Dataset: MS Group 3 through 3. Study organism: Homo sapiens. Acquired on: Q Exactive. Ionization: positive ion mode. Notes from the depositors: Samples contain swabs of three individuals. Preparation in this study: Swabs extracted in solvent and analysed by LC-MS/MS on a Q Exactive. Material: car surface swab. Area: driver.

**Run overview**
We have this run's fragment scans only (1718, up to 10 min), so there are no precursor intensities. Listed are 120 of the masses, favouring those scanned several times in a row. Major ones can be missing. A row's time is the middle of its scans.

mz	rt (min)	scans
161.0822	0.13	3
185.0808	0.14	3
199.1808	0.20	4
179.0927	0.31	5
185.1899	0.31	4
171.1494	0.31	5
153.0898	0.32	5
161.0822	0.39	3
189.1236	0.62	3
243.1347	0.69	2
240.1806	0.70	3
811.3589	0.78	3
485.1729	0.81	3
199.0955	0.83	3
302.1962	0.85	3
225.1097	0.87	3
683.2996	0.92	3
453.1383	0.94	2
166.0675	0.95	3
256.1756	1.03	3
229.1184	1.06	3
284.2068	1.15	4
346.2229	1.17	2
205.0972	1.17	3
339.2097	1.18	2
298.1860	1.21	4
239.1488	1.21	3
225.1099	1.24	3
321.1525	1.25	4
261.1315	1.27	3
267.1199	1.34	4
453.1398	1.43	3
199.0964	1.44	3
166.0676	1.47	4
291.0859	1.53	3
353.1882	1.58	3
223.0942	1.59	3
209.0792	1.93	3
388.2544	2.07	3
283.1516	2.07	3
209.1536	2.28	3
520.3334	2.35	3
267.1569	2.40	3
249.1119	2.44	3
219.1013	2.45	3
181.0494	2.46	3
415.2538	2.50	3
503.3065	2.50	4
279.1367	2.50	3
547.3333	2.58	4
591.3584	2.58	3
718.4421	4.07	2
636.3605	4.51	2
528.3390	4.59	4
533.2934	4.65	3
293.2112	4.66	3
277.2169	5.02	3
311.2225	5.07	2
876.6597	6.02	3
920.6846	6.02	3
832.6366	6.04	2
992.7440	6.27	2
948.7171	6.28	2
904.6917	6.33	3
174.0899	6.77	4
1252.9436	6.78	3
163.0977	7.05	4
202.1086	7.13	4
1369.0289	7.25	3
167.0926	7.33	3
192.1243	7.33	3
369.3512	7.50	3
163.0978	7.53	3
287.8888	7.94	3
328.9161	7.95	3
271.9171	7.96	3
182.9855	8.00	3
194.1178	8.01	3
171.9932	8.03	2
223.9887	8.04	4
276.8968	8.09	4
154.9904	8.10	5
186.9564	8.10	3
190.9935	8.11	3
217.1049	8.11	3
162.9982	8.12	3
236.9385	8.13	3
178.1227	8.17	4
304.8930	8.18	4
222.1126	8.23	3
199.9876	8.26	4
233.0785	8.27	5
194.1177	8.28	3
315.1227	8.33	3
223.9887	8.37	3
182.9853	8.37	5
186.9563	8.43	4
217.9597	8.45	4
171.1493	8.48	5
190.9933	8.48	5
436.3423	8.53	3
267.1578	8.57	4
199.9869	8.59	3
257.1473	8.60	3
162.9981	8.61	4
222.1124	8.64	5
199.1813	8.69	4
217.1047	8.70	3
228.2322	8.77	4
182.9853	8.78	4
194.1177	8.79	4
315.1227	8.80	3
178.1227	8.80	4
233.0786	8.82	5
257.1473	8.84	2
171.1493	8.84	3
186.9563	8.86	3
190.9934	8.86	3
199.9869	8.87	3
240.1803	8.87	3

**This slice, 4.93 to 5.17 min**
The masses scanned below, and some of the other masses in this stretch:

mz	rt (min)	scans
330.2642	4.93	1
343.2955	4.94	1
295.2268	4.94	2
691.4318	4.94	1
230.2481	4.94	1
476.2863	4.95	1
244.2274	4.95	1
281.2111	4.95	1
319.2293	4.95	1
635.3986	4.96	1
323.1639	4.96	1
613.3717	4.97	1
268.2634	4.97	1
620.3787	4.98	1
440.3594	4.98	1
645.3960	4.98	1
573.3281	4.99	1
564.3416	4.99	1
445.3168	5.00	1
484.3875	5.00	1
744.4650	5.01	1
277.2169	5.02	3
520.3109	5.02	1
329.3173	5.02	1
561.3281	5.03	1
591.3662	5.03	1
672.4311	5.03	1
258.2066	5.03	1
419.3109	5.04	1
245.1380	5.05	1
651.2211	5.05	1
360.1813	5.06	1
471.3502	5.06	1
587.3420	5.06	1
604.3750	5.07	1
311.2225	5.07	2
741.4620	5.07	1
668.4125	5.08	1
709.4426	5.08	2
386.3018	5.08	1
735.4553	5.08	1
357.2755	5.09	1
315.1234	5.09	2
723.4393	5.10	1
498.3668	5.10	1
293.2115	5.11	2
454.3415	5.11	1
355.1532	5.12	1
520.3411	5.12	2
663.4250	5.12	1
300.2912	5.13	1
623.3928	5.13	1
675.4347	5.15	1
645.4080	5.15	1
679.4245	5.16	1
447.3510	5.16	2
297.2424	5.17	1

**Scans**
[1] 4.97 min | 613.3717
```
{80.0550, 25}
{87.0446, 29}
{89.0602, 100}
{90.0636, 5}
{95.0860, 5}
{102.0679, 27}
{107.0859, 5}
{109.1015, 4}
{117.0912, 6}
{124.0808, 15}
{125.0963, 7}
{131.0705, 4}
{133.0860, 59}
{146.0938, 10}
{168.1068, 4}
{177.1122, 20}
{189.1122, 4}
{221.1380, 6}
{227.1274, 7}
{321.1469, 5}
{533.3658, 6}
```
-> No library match. Candidate ion formulas, none certain: C36H53O8+, score 0.15; C34H54NaO8+, score 0.12. By mass alone: 125.0963 C8H13O+, 117.0912 C6H13O2+, 107.0859 C8H11+, 89.0602 C4H9O2+, 87.0446 C4H7O2+. Often a marker: 89.0602 (polyethylene glycol unit); isomers are possible.

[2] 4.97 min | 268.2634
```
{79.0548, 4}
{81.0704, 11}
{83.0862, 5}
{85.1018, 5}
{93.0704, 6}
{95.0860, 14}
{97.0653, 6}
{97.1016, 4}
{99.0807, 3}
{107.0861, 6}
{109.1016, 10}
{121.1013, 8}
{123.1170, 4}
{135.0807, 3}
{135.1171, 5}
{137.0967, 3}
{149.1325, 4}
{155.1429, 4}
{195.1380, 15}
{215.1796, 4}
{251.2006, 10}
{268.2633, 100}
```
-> Ion formula probably C17H34NO+. May be an in-source fragment.
Peaks: m/z 79.0548 C6H7+; m/z 81.0704 C6H9+ (C11H25NO lost); m/z 83.0862 C6H11+ (C11H23NO lost); m/z 85.1018 C6H13+ (C11H21NO lost); m/z 93.0704 C7H9+; m/z 95.0860 C7H11+ (C10H23NO lost); m/z 97.0653 C6H9O+ (C11H25N lost); m/z 97.1016 C7H13+ (C10H21NO lost); m/z 99.0807 C6H11O+ (C11H23N lost); m/z 107.0861 C8H11+; m/z 109.1016 C8H13+ (C9H21NO lost); m/z 121.1013 C9H13+; m/z 123.1170 C9H15+ (C8H19NO lost); m/z 135.1171 C10H15+; m/z 137.0967 C9H13O+; m/z 155.1429 C10H19O+ (C7H15N lost); m/z 268.2633 C17H34NO+ precursor

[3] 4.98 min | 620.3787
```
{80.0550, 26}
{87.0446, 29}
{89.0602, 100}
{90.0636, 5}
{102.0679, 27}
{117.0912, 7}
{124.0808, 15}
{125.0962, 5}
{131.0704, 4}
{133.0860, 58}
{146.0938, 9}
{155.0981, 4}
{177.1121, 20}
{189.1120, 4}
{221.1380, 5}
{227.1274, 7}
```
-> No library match. Candidate ion formulas, none certain: C34H54NO9+, score 0.51. Assuming C34H54NO9+: assigned ions: 227.1274 C12H19O4+, 189.1120 C9H17O4+, 131.0704 C6H11O3+, 125.0962 C8H13O+, 117.0912 C6H13O2+, 87.0446 C4H7O2+.

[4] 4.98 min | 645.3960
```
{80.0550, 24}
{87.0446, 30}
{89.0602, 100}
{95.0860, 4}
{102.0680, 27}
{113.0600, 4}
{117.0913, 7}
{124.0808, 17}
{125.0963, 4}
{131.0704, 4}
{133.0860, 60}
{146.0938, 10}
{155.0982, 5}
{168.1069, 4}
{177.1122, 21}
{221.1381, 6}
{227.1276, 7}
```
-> Ion formula probably C32H57N2O11+. This ion alone may not settle the call.
Peaks: m/z 87.0446 C4H7O2+; m/z 89.0602 C4H9O2+; m/z 95.0860 C7H11+; m/z 113.0600 C6H9O2+; m/z 117.0913 C6H13O2+; m/z 125.0963 C8H13O+; m/z 131.0704 C6H11O3+; m/z 221.1381 C10H21O5+; m/z 227.1276 C12H19O4+

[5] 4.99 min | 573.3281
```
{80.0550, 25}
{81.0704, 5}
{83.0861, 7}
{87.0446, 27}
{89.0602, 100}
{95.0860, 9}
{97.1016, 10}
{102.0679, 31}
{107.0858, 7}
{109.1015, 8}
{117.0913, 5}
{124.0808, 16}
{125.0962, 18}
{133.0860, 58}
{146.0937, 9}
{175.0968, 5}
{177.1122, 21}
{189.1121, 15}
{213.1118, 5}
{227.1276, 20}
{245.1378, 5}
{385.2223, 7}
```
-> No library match. Candidate ion formulas, none certain: C29H49O11+, score 0.61; C30H45N4O7+, score 0.09. Assuming C29H49O11+: fragments: 385.2223 C20H33O7+, 245.1378 C12H21O5+, 227.1276 C12H19O4+, 213.1118 C11H17O4+, 189.1121 C9H17O4+, 175.0968 C8H15O4+, 125.0962 C8H13O+, 117.0913 C6H13O2+, 109.1015 C8H13+, 107.0858 C8H11+, 97.1016 C7H13+, 95.0860 C7H11+, 89.0602 C4H9O2+, 87.0446 C4H7O2+, 83.0861 C6H11+, 81.0704 C6H9+.

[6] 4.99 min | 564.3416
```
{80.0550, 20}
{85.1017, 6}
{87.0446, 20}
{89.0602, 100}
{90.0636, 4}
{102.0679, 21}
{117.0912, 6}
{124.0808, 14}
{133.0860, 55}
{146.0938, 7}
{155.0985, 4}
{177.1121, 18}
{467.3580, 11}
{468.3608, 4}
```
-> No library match. Formula: undetermined. By mass alone: 117.0912 C6H13O2+, 89.0602 C4H9O2+, 87.0446 C4H7O2+, 85.1017 C6H13+. Often a marker: 89.0602 (polyethylene glycol unit); isomers are possible.

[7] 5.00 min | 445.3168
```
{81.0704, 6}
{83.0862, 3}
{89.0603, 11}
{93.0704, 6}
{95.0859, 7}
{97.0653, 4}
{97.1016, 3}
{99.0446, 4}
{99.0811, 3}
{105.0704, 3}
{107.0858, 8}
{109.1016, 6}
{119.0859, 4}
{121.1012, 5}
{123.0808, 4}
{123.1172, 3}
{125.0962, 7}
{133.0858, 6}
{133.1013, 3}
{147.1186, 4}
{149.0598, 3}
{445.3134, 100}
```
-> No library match. Candidate ion formulas, none certain: C24H45O7+, score 0.62. Top candidate: [M+H]+ of C24H44O7. Assuming C24H45O7+: fragment formulas: 149.0598 C9H9O2+, 125.0962 C8H13O+, 123.1172 C9H15+, 123.0808 C8H11O+, 121.1012 C9H13+, 119.0859 C9H11+, 109.1016 C8H13+, 107.0858 C8H11+, 105.0704 C8H9+, 99.0811 C6H11O+, 99.0446 C5H7O2+, 97.1016 C7H13+, 97.0653 C6H9O+, 95.0859 C7H11+, 93.0704 C7H9+, 83.0862 C6H11+, 81.0704 C6H9+.

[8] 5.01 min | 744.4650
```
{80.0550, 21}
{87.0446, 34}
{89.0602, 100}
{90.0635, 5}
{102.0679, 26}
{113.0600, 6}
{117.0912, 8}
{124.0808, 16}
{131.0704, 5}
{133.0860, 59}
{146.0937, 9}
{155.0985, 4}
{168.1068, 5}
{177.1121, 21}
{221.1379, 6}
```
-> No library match. Formula: undetermined. By mass alone: 131.0704 C6H11O3+, 117.0912 C6H13O2+, 113.0600 C6H9O2+, 89.0602 C4H9O2+, 87.0446 C4H7O2+. Often a marker: 89.0602 (polyethylene glycol unit); isomers are possible.

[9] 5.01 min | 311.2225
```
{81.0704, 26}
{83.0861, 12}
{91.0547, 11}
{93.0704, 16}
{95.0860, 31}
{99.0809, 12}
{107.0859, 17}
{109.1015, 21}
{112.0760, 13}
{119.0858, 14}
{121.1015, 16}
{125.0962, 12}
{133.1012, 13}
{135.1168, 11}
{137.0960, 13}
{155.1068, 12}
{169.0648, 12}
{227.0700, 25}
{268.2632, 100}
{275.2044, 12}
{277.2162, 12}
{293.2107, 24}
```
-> The ion is C18H31O4+. Likely class: Fatty Acyls.
Peaks: m/z 81.0704 C6H9+; m/z 83.0861 C6H11+; m/z 91.0547 C7H7+; m/z 93.0704 C7H9+; m/z 95.0860 C7H11+; m/z 99.0809 C6H11O+; m/z 107.0859 C8H11+; m/z 109.1015 C8H13+; m/z 119.0858 C9H11+ (C9H20O4 lost); m/z 121.1015 C9H13+ (C9H18O4 lost); m/z 125.0962 C8H13O+ (C10H18O3 lost); m/z 135.1168 C10H15+ (C8H16O4 lost); m/z 137.0960 C9H13O+ (C9H18O3 lost); m/z 155.1068 C9H15O2+ (C9H16O2 lost); m/z 293.2107 C18H29O3+ (H2O lost)

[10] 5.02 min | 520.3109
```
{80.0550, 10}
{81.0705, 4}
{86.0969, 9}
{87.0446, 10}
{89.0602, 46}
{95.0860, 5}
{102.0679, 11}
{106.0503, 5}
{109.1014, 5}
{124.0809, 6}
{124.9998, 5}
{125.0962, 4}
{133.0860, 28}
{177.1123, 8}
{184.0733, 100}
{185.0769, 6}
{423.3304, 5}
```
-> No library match. Formula: undetermined. By mass alone: 106.0503 C3H8NO3+, 89.0602 C4H9O2+, 87.0446 C4H7O2+, 86.0969 C5H12N+. Often a marker: 89.0602 (polyethylene glycol unit); isomers are possible.

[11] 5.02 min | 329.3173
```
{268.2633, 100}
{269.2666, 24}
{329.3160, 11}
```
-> [M+H]+ of C19H40N2O2; probably N,N-dimethyl-3-(tetradecanoylamino)propan-1-amine oxide, CCCCCCCCCCCCCC(=O)NCCC[N+](C)(C)[O-] or a near isomer. Likely class: Fatty Acyls.
Peaks: m/z 268.2633 C17H34NO+ (C2H7NO lost); m/z 329.3160 C19H41N2O2+ precursor

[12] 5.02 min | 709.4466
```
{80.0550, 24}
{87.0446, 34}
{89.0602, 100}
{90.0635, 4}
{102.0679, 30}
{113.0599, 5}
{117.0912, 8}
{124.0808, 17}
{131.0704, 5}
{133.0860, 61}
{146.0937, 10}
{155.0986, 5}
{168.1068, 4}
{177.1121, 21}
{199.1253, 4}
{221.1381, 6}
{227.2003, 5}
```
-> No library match. Formula: undetermined. By mass alone: 131.0704 C6H11O3+, 117.0912 C6H13O2+, 113.0599 C6H9O2+, 89.0602 C4H9O2+, 87.0446 C4H7O2+. Often a marker: 89.0602 (polyethylene glycol unit); isomers are possible.

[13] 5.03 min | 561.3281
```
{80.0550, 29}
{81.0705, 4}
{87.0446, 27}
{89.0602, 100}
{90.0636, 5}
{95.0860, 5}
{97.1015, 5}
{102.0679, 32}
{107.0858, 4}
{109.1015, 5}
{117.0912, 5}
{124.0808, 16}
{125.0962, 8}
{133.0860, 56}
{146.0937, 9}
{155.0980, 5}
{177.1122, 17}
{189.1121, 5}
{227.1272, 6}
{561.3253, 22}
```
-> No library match. Candidate ion formulas, none certain: C28H49O11+, score 0.32. By mass alone: 125.0962 C8H13O+, 89.0602 C4H9O2+, 87.0446 C4H7O2+. Often a marker: 89.0602 (polyethylene glycol unit); isomers are possible.

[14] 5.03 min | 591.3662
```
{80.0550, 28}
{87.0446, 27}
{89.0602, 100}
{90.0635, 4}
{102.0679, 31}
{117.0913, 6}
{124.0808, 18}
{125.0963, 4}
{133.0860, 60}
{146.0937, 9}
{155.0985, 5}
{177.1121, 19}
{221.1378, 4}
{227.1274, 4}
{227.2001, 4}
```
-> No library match. Candidate ion formulas, none certain: C30H56O9P+, score 0.20. By mass alone: 117.0913 C6H13O2+, 89.0602 C4H9O2+, 87.0446 C4H7O2+. Often a marker: 89.0602 (polyethylene glycol unit); isomers are possible.

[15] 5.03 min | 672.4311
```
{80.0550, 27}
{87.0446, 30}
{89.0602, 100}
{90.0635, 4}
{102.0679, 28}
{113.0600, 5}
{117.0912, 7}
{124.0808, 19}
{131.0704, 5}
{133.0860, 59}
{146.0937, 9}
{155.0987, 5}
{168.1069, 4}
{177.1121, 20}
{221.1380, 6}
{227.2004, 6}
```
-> Ion formula probably C35H62NO11+. The call may need more than this one scan.
Peaks: m/z 87.0446 C4H7O2+; m/z 89.0602 C4H9O2+; m/z 113.0600 C6H9O2+; m/z 117.0912 C6H13O2+; m/z 131.0704 C6H11O3+; m/z 221.1380 C10H21O5+; m/z 227.2004 C14H27O2+

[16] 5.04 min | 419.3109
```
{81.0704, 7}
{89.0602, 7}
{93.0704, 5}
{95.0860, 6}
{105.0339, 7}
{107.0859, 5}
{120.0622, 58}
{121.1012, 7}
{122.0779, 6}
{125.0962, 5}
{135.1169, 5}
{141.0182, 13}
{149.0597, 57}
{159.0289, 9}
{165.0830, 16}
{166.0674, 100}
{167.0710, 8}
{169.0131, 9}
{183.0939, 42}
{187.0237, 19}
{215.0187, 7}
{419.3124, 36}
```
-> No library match. Formula: undetermined. By mass alone: 135.1169 C10H15+, 121.1012 C9H13+, 107.0859 C8H11+, 95.0860 C7H11+, 93.0704 C7H9+, 89.0602 C4H9O2+, 81.0704 C6H9+.

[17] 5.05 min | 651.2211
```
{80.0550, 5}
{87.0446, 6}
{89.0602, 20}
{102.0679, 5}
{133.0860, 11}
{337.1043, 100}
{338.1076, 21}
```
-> Ion formula probably C36H36NaO10+.
Peaks: m/z 87.0446 C4H7O2+; m/z 337.1043 C18H18NaO5+

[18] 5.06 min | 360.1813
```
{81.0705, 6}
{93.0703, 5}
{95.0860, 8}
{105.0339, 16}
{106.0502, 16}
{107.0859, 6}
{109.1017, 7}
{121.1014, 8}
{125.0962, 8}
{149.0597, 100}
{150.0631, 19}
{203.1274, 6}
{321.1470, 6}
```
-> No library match. Candidate ion formulas, none certain: C20H26NO5+, score 0.53. Assuming C20H26NO5+: fragment formulas: 203.1274 C10H19O4+, 149.0597 C9H9O2+, 125.0962 C8H13O+, 121.1014 C9H13+, 109.1017 C8H13+, 107.0859 C8H11+, 105.0339 C7H5O+, 95.0860 C7H11+, 93.0703 C7H9+, 81.0705 C6H9+.

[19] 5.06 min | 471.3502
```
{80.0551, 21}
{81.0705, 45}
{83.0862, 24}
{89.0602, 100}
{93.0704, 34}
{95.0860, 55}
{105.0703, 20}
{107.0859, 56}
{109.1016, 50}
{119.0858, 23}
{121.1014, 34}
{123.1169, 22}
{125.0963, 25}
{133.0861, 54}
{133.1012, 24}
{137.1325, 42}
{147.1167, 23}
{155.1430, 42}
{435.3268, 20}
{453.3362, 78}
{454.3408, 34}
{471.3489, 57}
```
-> Ion C30H47O4+, likely [M+H]+ of C30H46O4; structure open.
Peaks: m/z 81.0705 C6H9+; m/z 83.0862 C6H11+; m/z 93.0704 C7H9+; m/z 95.0860 C7H11+; m/z 105.0703 C8H9+; m/z 107.0859 C8H11+; m/z 109.1016 C8H13+; m/z 119.0858 C9H11+; m/z 121.1014 C9H13+; m/z 123.1169 C9H15+; m/z 125.0963 C8H13O+; m/z 137.1325 C10H17+; m/z 147.1167 C11H15+; m/z 155.1430 C10H19O+; m/z 435.3268 C30H43O2+ (2 H2O lost); m/z 453.3362 C30H45O3+ (H2O lost); m/z 471.3489 C30H47O4+ precursor

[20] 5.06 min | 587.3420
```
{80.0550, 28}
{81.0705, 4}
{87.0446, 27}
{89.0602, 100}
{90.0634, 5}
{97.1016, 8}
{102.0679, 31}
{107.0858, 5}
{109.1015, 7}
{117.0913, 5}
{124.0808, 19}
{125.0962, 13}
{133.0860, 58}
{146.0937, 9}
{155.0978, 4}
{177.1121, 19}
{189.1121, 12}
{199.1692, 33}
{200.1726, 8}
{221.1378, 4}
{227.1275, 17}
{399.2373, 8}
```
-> Ion formula probably C30H51O11+. This ion alone may not settle the call.
Peaks: m/z 81.0705 C6H9+; m/z 87.0446 C4H7O2+; m/z 89.0602 C4H9O2+; m/z 97.1016 C7H13+; m/z 107.0858 C8H11+; m/z 109.1015 C8H13+; m/z 117.0913 C6H13O2+; m/z 125.0962 C8H13O+; m/z 189.1121 C9H17O4+; m/z 199.1692 C12H23O2+; m/z 221.1378 C10H21O5+; m/z 227.1275 C12H19O4+; m/z 399.2373 C21H35O7+ (C9H16O4 lost)

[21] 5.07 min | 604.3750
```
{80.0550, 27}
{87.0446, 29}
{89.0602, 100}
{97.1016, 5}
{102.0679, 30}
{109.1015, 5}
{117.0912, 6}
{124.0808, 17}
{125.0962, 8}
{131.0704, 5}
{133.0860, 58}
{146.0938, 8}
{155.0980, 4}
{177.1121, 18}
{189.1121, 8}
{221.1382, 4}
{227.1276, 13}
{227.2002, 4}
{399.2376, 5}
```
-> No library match. Formula: undetermined. By mass alone: 125.0962 C8H13O+, 117.0912 C6H13O2+, 97.1016 C7H13+, 89.0602 C4H9O2+, 87.0446 C4H7O2+. Often a marker: 89.0602 (polyethylene glycol unit); isomers are possible.

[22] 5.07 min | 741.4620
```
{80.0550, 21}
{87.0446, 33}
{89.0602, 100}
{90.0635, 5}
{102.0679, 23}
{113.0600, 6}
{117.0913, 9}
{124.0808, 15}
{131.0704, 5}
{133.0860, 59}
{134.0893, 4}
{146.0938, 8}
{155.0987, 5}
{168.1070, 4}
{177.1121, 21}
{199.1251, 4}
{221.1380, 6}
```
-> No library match. Formula: undetermined. By mass alone: 131.0704 C6H11O3+, 117.0913 C6H13O2+, 113.0600 C6H9O2+, 89.0602 C4H9O2+, 87.0446 C4H7O2+. Often a marker: 89.0602 (polyethylene glycol unit); isomers are possible.

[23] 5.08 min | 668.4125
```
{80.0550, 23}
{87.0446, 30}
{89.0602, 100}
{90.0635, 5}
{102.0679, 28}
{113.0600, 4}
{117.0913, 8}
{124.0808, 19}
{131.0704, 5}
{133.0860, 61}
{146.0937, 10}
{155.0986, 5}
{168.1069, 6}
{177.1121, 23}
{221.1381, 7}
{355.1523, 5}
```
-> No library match. Candidate ion formulas, none certain: C32H63NO11P+, score 0.46. By mass alone: 117.0913 C6H13O2+, 89.0602 C4H9O2+, 87.0446 C4H7O2+. Often a marker: 89.0602 (polyethylene glycol unit); isomers are possible.

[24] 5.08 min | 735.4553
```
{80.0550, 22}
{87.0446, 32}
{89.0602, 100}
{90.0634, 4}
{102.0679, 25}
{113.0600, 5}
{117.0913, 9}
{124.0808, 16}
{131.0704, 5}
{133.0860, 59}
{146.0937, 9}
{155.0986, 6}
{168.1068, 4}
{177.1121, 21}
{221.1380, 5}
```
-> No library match. Formula: undetermined. By mass alone: 117.0913 C6H13O2+, 113.0600 C6H9O2+, 89.0602 C4H9O2+, 87.0446 C4H7O2+. Often a marker: 89.0602 (polyethylene glycol unit); isomers are possible.

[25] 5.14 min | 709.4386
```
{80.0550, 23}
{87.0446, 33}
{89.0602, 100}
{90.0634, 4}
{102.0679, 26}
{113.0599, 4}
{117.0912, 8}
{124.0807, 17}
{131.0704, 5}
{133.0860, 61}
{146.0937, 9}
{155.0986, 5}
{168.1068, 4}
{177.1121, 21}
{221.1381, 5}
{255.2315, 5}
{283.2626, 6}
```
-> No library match. Formula: undetermined. By mass alone: 131.0704 C6H11O3+, 117.0912 C6H13O2+, 89.0602 C4H9O2+, 87.0446 C4H7O2+. Often a marker: 89.0602 (polyethylene glycol unit); isomers are possible.

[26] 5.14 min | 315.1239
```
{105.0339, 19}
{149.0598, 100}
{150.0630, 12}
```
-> [M+H]+ of C18H18O5; probably Diethylene glycol dibenzoate, O=C(OCCOCCOC(=O)c1ccccc1)c1ccccc1 or a near isomer.
Candidates for C18H18O5 [M+H]+, with the chance of each: Diethylene glycol dibenzoate, O=C(OCCOCCOC(=O)c1ccccc1)c1ccccc1 0.42; other 0.58
Peaks: m/z 105.0339 C7H5O+; m/z 149.0598 C9H9O2+ (C9H10O3 lost)

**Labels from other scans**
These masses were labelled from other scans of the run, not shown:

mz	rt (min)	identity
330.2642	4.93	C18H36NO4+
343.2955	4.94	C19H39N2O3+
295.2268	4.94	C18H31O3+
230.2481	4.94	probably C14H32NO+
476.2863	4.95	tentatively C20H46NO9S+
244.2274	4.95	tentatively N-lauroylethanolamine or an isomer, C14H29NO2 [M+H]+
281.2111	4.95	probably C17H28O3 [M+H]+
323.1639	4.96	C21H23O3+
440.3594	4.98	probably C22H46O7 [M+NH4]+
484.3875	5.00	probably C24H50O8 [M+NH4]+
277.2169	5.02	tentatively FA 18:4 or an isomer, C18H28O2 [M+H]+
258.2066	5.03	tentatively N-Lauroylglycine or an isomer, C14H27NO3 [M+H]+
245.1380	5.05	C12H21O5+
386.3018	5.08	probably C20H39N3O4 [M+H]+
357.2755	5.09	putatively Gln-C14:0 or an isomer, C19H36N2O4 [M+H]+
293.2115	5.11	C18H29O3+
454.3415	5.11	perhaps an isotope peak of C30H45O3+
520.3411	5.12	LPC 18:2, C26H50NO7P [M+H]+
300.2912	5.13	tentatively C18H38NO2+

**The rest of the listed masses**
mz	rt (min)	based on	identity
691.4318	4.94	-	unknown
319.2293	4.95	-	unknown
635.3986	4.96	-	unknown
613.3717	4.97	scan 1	unknown
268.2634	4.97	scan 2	tentatively C17H34NO+
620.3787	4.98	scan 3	unknown
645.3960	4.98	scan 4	tentatively C32H57N2O11+
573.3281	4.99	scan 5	unknown
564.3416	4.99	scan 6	unknown
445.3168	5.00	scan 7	unknown
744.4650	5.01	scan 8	unknown
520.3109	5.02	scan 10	unknown
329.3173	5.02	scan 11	likely N,N-dimethyl-3-(tetradecanoylamino)propan-1-amine oxide or an isomer, C19H40N2O2 [M+H]+, usually a lab contaminant
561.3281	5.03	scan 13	unknown
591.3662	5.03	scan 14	unknown
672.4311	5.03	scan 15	tentatively C35H62NO11+
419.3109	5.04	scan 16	unknown
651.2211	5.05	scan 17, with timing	probably [2M+Na]+ of the molecule that gives 315.1234 (likely Diethylene glycol dibenzoate or an isomer), usually a lab contaminant
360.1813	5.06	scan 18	unknown
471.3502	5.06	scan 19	probably C30H46O4 [M+H]+
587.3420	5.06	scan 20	tentatively C30H51O11+
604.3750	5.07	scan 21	unknown
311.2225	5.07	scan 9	C18H31O4+
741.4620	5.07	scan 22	unknown
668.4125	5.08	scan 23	unknown
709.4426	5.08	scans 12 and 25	unknown
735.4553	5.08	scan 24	unknown
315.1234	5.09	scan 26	likely Diethylene glycol dibenzoate or an isomer, C18H18O5 [M+H]+, usually a lab contaminant
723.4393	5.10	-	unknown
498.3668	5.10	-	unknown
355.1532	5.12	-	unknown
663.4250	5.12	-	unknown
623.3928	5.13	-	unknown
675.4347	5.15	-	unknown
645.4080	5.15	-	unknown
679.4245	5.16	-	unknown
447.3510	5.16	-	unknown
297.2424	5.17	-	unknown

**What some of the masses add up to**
- At 5.09 min, 2 masses probably come from one molecule, likely Diethylene glycol dibenzoate or an isomer (C18H18O5), usually a lab contaminant: 315.1234 [M+H]+ and 651.2211 [2M+Na]+.